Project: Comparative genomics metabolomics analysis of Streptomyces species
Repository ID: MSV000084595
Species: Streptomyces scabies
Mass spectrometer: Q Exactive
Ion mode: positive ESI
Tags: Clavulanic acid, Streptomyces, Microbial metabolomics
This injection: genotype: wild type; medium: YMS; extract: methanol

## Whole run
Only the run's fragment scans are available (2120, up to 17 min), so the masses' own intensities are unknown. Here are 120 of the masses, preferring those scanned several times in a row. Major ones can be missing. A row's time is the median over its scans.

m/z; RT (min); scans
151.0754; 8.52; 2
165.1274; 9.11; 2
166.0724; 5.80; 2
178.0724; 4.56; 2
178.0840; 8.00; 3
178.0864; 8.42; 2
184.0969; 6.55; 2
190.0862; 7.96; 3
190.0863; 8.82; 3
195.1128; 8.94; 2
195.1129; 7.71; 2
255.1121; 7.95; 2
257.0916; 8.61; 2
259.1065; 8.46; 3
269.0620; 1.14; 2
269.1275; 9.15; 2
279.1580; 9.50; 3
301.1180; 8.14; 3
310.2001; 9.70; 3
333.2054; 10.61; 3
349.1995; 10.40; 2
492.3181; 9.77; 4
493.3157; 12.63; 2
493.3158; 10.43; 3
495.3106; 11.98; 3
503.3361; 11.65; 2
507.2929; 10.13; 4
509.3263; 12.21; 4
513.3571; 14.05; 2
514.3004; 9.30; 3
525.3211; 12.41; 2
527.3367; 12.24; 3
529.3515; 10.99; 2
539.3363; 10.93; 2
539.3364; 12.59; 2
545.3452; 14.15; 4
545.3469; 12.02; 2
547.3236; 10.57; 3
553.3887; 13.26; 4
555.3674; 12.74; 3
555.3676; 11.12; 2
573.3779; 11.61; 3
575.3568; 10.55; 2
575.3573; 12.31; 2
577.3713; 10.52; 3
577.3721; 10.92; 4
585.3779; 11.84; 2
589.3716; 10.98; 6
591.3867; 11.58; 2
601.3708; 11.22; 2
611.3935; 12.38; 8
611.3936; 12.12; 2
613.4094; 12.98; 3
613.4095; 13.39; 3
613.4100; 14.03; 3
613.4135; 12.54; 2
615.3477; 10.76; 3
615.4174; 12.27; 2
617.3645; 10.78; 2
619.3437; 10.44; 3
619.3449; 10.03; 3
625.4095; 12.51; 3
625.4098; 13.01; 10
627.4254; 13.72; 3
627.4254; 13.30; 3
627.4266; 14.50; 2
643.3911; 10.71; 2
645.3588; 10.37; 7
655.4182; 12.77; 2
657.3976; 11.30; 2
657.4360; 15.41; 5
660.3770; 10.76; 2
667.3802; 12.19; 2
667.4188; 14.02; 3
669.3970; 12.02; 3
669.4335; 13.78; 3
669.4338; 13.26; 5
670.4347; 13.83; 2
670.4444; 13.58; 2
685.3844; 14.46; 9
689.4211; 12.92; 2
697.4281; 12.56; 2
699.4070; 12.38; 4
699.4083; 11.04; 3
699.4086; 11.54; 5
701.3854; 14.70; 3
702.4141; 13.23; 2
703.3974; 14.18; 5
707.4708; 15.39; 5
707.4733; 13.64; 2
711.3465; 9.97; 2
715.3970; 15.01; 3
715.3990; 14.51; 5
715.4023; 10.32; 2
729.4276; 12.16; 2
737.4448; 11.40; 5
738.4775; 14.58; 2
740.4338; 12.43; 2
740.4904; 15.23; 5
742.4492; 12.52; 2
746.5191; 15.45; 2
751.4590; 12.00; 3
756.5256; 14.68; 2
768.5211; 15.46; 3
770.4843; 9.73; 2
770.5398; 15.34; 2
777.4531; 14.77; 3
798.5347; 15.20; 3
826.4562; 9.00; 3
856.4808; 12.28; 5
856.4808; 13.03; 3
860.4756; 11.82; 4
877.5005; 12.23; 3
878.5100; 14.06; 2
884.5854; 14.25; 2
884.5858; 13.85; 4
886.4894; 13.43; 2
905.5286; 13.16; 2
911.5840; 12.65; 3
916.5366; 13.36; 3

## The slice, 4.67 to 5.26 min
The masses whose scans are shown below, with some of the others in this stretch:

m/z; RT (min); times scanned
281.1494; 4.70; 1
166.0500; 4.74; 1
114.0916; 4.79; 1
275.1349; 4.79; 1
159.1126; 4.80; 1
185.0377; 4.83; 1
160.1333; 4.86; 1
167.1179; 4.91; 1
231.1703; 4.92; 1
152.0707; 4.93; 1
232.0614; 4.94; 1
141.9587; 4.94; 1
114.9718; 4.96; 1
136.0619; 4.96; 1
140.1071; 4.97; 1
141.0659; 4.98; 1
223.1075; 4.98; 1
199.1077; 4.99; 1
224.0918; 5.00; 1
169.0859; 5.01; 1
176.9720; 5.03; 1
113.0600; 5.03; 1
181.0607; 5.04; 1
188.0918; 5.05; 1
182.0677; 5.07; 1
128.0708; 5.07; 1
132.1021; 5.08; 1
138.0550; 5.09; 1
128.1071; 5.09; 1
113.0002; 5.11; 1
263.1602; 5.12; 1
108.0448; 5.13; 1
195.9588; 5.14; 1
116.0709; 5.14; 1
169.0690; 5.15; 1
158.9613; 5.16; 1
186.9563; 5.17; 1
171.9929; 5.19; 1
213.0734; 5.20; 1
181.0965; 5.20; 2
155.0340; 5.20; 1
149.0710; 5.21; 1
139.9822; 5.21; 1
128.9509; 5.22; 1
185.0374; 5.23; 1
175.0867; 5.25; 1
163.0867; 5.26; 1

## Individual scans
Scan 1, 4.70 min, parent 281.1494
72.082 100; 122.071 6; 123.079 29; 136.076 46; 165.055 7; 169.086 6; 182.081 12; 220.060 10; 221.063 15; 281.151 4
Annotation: C14H21N2O4+; most likely C14H20N2O4 as [M+H]+. No structure assigned. Estimated probability 0.97. Class: Carboxylic acids and derivatives.
Annotated peaks: 72.082 = C4H10N+; 136.076 = C8H10NO+; 165.055 = C9H9O3+; 169.086 = C9H13O3+; 182.081 = C9H12NO3+ (C5H9NO lost); 281.151 = C14H21N2O4+ precursor

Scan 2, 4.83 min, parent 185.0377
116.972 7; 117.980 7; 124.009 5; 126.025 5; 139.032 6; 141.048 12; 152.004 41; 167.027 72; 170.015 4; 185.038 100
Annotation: C7H9N2O2S+; most likely C7H8N2O2S as [M+H]+. No structure assigned. Estimated probability 0.93.
Ranked candidates for C7H8N2O2S [M+H]+: 3-amino-2-methylsulfanylpyridine-4-carboxylic acid, CSc1nccc(C(=O)O)c1N, p=23%; 3-(2-methylsulfanyl-1H-imidazol-5-yl)prop-2-enoic acid, CSc1ncc(C=CC(=O)O)[nH]1, p=7%; none of these, p=70%
Annotated peaks: 139.032 = C6H7N2S+ (CH2O2 lost); 141.048 = C6H9N2S+ (CO2 lost); 152.004 = C6H4N2OS+•; 167.027 = C7H7N2OS+ (H2O lost); 185.038 = C7H9N2O2S+ precursor

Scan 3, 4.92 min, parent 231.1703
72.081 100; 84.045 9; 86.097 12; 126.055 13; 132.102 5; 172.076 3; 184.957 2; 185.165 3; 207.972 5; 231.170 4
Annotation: C11H23N2O3+; most likely C11H22N2O3 as [M+H]+. No structure assigned. Estimated probability 0.99. Class: Carboxylic acids and derivatives.
Annotated peaks: 72.081 = C4H10N+; 84.045 = C4H6NO+; 86.097 = C5H12N+; 126.055 = C6H8NO2+; 132.102 = C6H14NO2+ (C5H9NO lost); 231.170 = C11H23N2O3+ precursor

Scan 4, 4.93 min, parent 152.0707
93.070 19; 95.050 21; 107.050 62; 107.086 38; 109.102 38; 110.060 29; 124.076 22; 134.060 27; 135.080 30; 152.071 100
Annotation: C8H10NO2+; most likely C8H9NO2 as [M+H]+. No structure assigned. Estimated probability 0.77.
Annotated peaks: 93.070 = C7H9+ (CHNO2 lost); 95.050 = C6H7O+ (C2H3NO lost); 107.050 = C7H7O+ (CH3NO lost); 110.060 = C6H8NO+ (C2H2O lost); 124.076 = C7H10NO+ (CO lost); 134.060 = C8H8NO+ (H2O lost); 152.071 = C8H10NO2+ precursor

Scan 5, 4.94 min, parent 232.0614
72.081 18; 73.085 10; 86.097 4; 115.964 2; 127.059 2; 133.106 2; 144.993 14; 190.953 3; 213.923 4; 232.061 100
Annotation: [M+Na]+ of C7H15NO4S, probably 3[N-Morpholino]propane sulfonic acid, O=S(=O)(O)CCCN1CCOCC1. This scan alone may not settle the call. Estimated probability 0.81.
Ranked candidates for C7H15NO4S [M+Na]+: 3[N-Morpholino]propane sulfonic acid, O=S(=O)(O)CCCN1CCOCC1, p=81%; none of these, p=19%
Annotated peaks: 72.081 = C4H10N+; 86.097 = C5H12N+; 127.059 = C7H11S+; 144.993 = C3H6NaO3S+ (C4H9NO lost); 232.061 = C7H15NNaO4S+ precursor

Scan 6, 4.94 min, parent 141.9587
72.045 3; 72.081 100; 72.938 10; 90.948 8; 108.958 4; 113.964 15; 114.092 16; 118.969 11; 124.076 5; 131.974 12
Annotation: Reads as inorganic or metal-containing ion. This scan alone may not settle the call. Estimated probability 0.78.

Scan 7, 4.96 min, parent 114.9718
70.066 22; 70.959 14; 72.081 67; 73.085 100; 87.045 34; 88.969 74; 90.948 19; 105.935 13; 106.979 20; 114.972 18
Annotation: Reads as inorganic or metal-containing ion. This scan alone may not settle the call. Estimated probability 0.78.

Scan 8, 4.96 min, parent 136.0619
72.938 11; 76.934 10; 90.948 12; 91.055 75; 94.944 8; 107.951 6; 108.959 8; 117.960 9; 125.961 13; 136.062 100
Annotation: Ion formula probably C5H6N5+.

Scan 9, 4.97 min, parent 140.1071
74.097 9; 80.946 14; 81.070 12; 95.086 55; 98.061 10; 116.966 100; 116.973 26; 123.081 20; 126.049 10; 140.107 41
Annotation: Ion formula C8H14NO+; adduct and structure open.

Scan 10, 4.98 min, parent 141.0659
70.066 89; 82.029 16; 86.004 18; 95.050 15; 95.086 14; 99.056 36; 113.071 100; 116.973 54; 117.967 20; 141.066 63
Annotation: C6H9N2O2+; most likely C6H8N2O2 as [M+H]+. No structure assigned. Estimated probability 0.83.
Annotated peaks: 70.066 = C4H8N+ (C2HNO2 lost); 82.029 = C4H4NO+ (C2H5NO lost); 99.056 = C4H7N2O+ (C2H2O lost); 113.071 = C5H9N2O+ (CO lost); 141.066 = C6H9N2O2+ precursor

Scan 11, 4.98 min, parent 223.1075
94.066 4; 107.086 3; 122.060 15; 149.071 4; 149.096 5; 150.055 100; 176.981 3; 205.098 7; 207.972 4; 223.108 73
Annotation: C11H15N2O3+; most likely C11H14N2O3 as [M+H]+. No structure assigned. Estimated probability 0.74.
Annotated peaks: 122.060 = C7H8NO+; 149.096 = C10H13O+ (CH2N2O2 lost); 150.055 = C8H8NO2+ (C3H7NO lost); 205.098 = C11H13N2O2+ (H2O lost); 223.108 = C11H15N2O3+ precursor

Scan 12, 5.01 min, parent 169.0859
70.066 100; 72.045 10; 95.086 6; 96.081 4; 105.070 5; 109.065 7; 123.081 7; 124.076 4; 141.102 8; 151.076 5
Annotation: Small ions: 151.076 C9H11O2+, 123.081 C8H11O+, 109.065 C7H9O+, 105.070 C8H9+, 95.086 C7H11+.

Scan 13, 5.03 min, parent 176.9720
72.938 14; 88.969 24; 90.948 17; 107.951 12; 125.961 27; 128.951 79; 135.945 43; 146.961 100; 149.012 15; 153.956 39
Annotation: Reads as inorganic or metal-containing ion. Estimated probability 0.80.

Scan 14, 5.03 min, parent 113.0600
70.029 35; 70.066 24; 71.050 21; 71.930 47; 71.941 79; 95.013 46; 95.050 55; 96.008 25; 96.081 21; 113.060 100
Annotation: Precursor loses H2O to 95.050, C2H2O to 71.050. Small ions: 95.050 C6H7O+.

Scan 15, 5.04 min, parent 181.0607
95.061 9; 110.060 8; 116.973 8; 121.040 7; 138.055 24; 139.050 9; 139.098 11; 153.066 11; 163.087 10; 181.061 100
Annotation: Ion formula C8H9N2O3+; adduct and structure open. Estimated probability 0.99.
Annotated peaks: 95.061 = C5H7N2+ (C3H2O3 lost); 110.060 = C6H8NO+ (C2HNO2 lost); 121.040 = C6H5N2O+ (C2H4O2 lost); 138.055 = C7H8NO2+ (HNCO lost); 139.050 = C6H7N2O2+ (C2H2O lost); 153.066 = C7H9N2O2+ (CO lost); 181.061 = C8H9N2O3+ precursor

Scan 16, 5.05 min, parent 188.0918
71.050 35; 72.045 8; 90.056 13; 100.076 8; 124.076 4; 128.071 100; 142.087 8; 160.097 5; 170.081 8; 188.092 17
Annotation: C8H14NO4+; most likely C8H13NO4 as [M+H]+. No structure assigned. Estimated probability 0.75.
Annotated peaks: 71.050 = C4H7O+; 72.045 = C3H6NO+; 90.056 = C3H8NO2+ (C5H6O2 lost); 100.076 = C5H10NO+ (C3H4O3 lost); 128.071 = C6H10NO2+ (C2H4O2 lost); 142.087 = C7H12NO2+ (CH2O2 lost); 160.097 = C7H14NO3+ (CO lost); 170.081 = C8H12NO3+ (H2O lost); 188.092 = C8H14NO4+ precursor

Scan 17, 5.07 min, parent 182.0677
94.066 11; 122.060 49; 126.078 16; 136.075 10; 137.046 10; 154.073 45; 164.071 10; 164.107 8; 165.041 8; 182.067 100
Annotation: C6H8N5O2+; most likely C6H7N5O2 as [M+H]+. No structure assigned.

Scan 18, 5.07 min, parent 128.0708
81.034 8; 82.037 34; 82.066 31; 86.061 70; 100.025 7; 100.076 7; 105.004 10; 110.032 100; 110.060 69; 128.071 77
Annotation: Ion formula C6H10NO2+; adduct and structure open. This scan alone may not settle the call. Estimated probability 0.93.
Annotated peaks: 81.034 = C5H5O+ (CH5NO lost); 82.066 = C5H8N+ (CH2O2 lost); 86.061 = C4H8NO+ (C2H2O lost); 100.076 = C5H10NO+ (CO lost); 110.060 = C6H8NO+ (H2O lost); 128.071 = C6H10NO2+ precursor

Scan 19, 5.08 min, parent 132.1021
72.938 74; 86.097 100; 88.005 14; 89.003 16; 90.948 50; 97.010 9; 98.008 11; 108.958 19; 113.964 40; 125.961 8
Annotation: Tentatively Leucine, CC(C)CC(N)C(=O)O or a related isomer (C6H13NO2, [M+H]+). Some main peaks are unassigned, so the spectrum may be mixed.

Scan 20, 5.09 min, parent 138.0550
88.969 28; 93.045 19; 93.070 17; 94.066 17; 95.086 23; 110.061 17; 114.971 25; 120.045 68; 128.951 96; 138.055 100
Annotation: Ion formula C7H8NO2+; adduct and structure open.

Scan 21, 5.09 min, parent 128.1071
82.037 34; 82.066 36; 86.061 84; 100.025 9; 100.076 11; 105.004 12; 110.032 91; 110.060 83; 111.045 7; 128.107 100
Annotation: Ion formula C7H14NO+; adduct and structure open. This scan alone may not settle the call.

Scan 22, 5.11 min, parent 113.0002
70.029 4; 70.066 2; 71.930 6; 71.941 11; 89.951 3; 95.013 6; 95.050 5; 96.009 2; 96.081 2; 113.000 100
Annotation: No annotation.

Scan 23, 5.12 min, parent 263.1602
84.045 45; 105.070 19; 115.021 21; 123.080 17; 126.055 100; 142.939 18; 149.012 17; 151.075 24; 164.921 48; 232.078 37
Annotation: Ion formula probably C11H23N2O5+. Another ion of the same compound would help confirm this. Estimated probability 0.80.
Annotated peaks: 84.045 = C4H6NO+; 105.070 = C8H9+; 123.080 = C8H11O+; 126.055 = C6H8NO2+; 151.075 = C9H11O2+

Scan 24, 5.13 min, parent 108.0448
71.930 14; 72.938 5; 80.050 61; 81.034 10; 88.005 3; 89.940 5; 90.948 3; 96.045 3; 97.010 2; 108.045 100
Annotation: Ion formula C6H6NO+; adduct and structure open. Estimated probability 1.00.
Annotated peaks: 80.050 = C5H6N+ (CO lost); 81.034 = C5H5O+ (HCN lost); 108.045 = C6H6NO+ precursor

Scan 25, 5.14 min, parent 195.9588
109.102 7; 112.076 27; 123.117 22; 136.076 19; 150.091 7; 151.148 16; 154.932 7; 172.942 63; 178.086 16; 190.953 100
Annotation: Unassigned.

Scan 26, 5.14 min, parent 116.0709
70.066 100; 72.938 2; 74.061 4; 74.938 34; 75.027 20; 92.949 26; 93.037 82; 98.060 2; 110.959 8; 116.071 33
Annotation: [M+H]+ of C5H9NO2, probably Proline, O=C(O)C1CCCN1. Some main peaks are unassigned, so the spectrum may be mixed.

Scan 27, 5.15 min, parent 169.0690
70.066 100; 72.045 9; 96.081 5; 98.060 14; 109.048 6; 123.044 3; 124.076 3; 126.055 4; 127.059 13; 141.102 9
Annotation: Ion formula probably C8H10NO3+. The selected precursor is its M+1 isotope peak. Estimated probability 0.66.

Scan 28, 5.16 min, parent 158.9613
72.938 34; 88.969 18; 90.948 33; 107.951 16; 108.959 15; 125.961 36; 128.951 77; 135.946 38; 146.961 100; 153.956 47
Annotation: Reads as salt cluster ion. Estimated probability 0.80.

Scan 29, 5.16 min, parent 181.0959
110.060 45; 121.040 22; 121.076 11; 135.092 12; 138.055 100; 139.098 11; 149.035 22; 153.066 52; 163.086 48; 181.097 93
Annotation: Precursor loses H2O to 163.086, C2H4 to 153.066, CH2O2 to 135.092. Small ions: 163.086 C9H11N2O+, 153.066 C7H9N2O2+, 139.098 C6H11N4+, 138.055 C7H8NO2+, 135.092 C8H11N2+, 121.076 C7H9N2+, 110.060 C6H8NO+.

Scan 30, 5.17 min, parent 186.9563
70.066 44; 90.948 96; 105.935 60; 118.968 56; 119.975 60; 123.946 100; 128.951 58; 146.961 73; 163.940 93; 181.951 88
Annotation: Reads as inorganic or metal-containing ion. Estimated probability 0.80.

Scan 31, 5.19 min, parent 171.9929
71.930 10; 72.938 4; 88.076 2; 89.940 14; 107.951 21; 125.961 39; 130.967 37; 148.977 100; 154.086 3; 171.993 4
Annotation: Reads as inorganic or metal-containing ion. Estimated probability 0.80.

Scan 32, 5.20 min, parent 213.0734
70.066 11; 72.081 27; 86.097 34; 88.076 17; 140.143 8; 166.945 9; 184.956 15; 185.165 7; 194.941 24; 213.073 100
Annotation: Not annotated.

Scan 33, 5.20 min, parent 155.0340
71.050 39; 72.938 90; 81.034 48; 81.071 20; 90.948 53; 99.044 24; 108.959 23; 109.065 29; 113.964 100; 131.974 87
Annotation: Precursor loses C2H2O3 to 81.034. Small ions: 99.044 C5H7O2+, 81.034 C5H5O+.

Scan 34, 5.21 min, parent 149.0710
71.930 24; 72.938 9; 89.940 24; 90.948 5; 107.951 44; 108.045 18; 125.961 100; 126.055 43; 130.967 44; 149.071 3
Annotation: Ion formula C8H9N2O+; adduct and structure open. Another ion of the same compound would help confirm this. Some main peaks are unassigned, so the spectrum may be mixed.

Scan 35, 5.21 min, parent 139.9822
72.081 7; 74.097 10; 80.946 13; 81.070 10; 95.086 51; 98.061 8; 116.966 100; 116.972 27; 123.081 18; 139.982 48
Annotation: No annotation.

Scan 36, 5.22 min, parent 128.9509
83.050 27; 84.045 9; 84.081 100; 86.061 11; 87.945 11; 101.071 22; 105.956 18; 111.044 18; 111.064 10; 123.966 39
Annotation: Unassigned.

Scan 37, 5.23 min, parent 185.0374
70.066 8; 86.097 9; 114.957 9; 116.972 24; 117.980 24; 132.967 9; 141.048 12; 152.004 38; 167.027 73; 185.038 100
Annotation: C7H9N2O2S+; most likely C7H8N2O2S as [M+H]+. No structure assigned. Estimated probability 0.92.
Ranked candidates for C7H8N2O2S [M+H]+: 3-amino-2-methylsulfanylpyridine-4-carboxylic acid, CSc1nccc(C(=O)O)c1N, p=23%; 3-(2-methylsulfanyl-1H-imidazol-5-yl)prop-2-enoic acid, CSc1ncc(C=CC(=O)O)[nH]1, p=7%; none of these, p=70%
Annotated peaks: 70.066 = C4H8N+; 141.048 = C6H9N2S+ (CO2 lost); 152.004 = C6H4N2OS+•; 167.027 = C7H7N2OS+ (H2O lost); 185.038 = C7H9N2O2S+ precursor

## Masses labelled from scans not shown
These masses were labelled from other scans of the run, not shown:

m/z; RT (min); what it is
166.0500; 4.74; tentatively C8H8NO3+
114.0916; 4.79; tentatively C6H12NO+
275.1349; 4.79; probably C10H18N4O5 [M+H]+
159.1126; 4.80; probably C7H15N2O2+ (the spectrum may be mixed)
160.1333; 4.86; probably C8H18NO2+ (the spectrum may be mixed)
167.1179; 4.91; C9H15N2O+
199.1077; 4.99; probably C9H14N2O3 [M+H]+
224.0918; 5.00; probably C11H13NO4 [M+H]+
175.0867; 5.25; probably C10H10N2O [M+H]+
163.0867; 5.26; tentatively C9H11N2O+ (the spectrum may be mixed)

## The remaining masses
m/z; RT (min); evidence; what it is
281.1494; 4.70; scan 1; probably C14H20N2O4 [M+H]+
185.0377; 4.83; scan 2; probably C7H8N2O2S [M+H]+
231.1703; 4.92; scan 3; probably C11H22N2O3 [M+H]+
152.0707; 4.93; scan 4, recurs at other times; probably C8H9NO2 [M+H]+ (perhaps background, or a peak's tail)
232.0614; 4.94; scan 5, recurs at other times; likely 3[N-Morpholino]propane sulfonic acid, C7H15NO4S [M+Na]+, usually a lab contaminant (perhaps background, or a peak's tail)
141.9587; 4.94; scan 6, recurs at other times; probably an inorganic or metal-containing ion (perhaps background, or a peak's tail)
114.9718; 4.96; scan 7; probably an inorganic or metal-containing ion
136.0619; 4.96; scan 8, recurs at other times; tentatively C5H6N5+ (perhaps background, or a peak's tail)
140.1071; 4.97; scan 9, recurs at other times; probably C8H14NO+ (perhaps background, or a peak's tail)
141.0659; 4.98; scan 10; probably C6H8N2O2 [M+H]+
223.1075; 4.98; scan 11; probably C11H14N2O3 [M+H]+
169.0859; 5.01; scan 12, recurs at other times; unlabelled (perhaps background, or a peak's tail)
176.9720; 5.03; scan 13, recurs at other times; probably an inorganic or metal-containing ion (perhaps background, or a peak's tail)
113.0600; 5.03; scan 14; unlabelled
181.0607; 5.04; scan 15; C8H9N2O3+
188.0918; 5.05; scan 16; probably C8H13NO4 [M+H]+
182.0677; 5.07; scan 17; probably C6H7N5O2 [M+H]+
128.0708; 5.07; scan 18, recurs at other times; probably C6H10NO2+ (perhaps background, or a peak's tail)
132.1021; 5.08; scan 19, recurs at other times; tentatively Leucine or an isomer, C6H13NO2 [M+H]+ (the spectrum may be mixed) (perhaps background, or a peak's tail)
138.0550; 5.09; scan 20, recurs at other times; probably C7H8NO2+ (perhaps background, or a peak's tail)
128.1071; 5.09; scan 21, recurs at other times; probably C7H14NO+ (perhaps background, or a peak's tail)
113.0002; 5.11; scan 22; unlabelled
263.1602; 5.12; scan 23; tentatively C11H23N2O5+
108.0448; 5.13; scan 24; C6H6NO+
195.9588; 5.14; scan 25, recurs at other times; unlabelled (perhaps background, or a peak's tail)
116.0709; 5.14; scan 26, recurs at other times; likely Proline, C5H9NO2 [M+H]+ (the spectrum may be mixed) (perhaps background, or a peak's tail)
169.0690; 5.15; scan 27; perhaps an isotope peak of C8H10NO3+
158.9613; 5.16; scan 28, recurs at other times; probably a salt cluster ion (perhaps background, or a peak's tail)
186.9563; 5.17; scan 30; probably an inorganic or metal-containing ion
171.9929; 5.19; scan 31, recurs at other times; probably an inorganic or metal-containing ion (perhaps background, or a peak's tail)
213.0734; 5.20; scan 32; unlabelled
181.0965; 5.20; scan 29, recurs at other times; unlabelled (perhaps background, or a peak's tail)
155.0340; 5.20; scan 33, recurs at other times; unlabelled (perhaps background, or a peak's tail)
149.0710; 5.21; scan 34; probably C8H9N2O+ (the spectrum may be mixed)
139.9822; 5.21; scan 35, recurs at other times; unlabelled (perhaps background, or a peak's tail)
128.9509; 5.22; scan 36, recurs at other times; unlabelled (perhaps background, or a peak's tail)
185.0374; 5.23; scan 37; probably C7H8N2O2S [M+H]+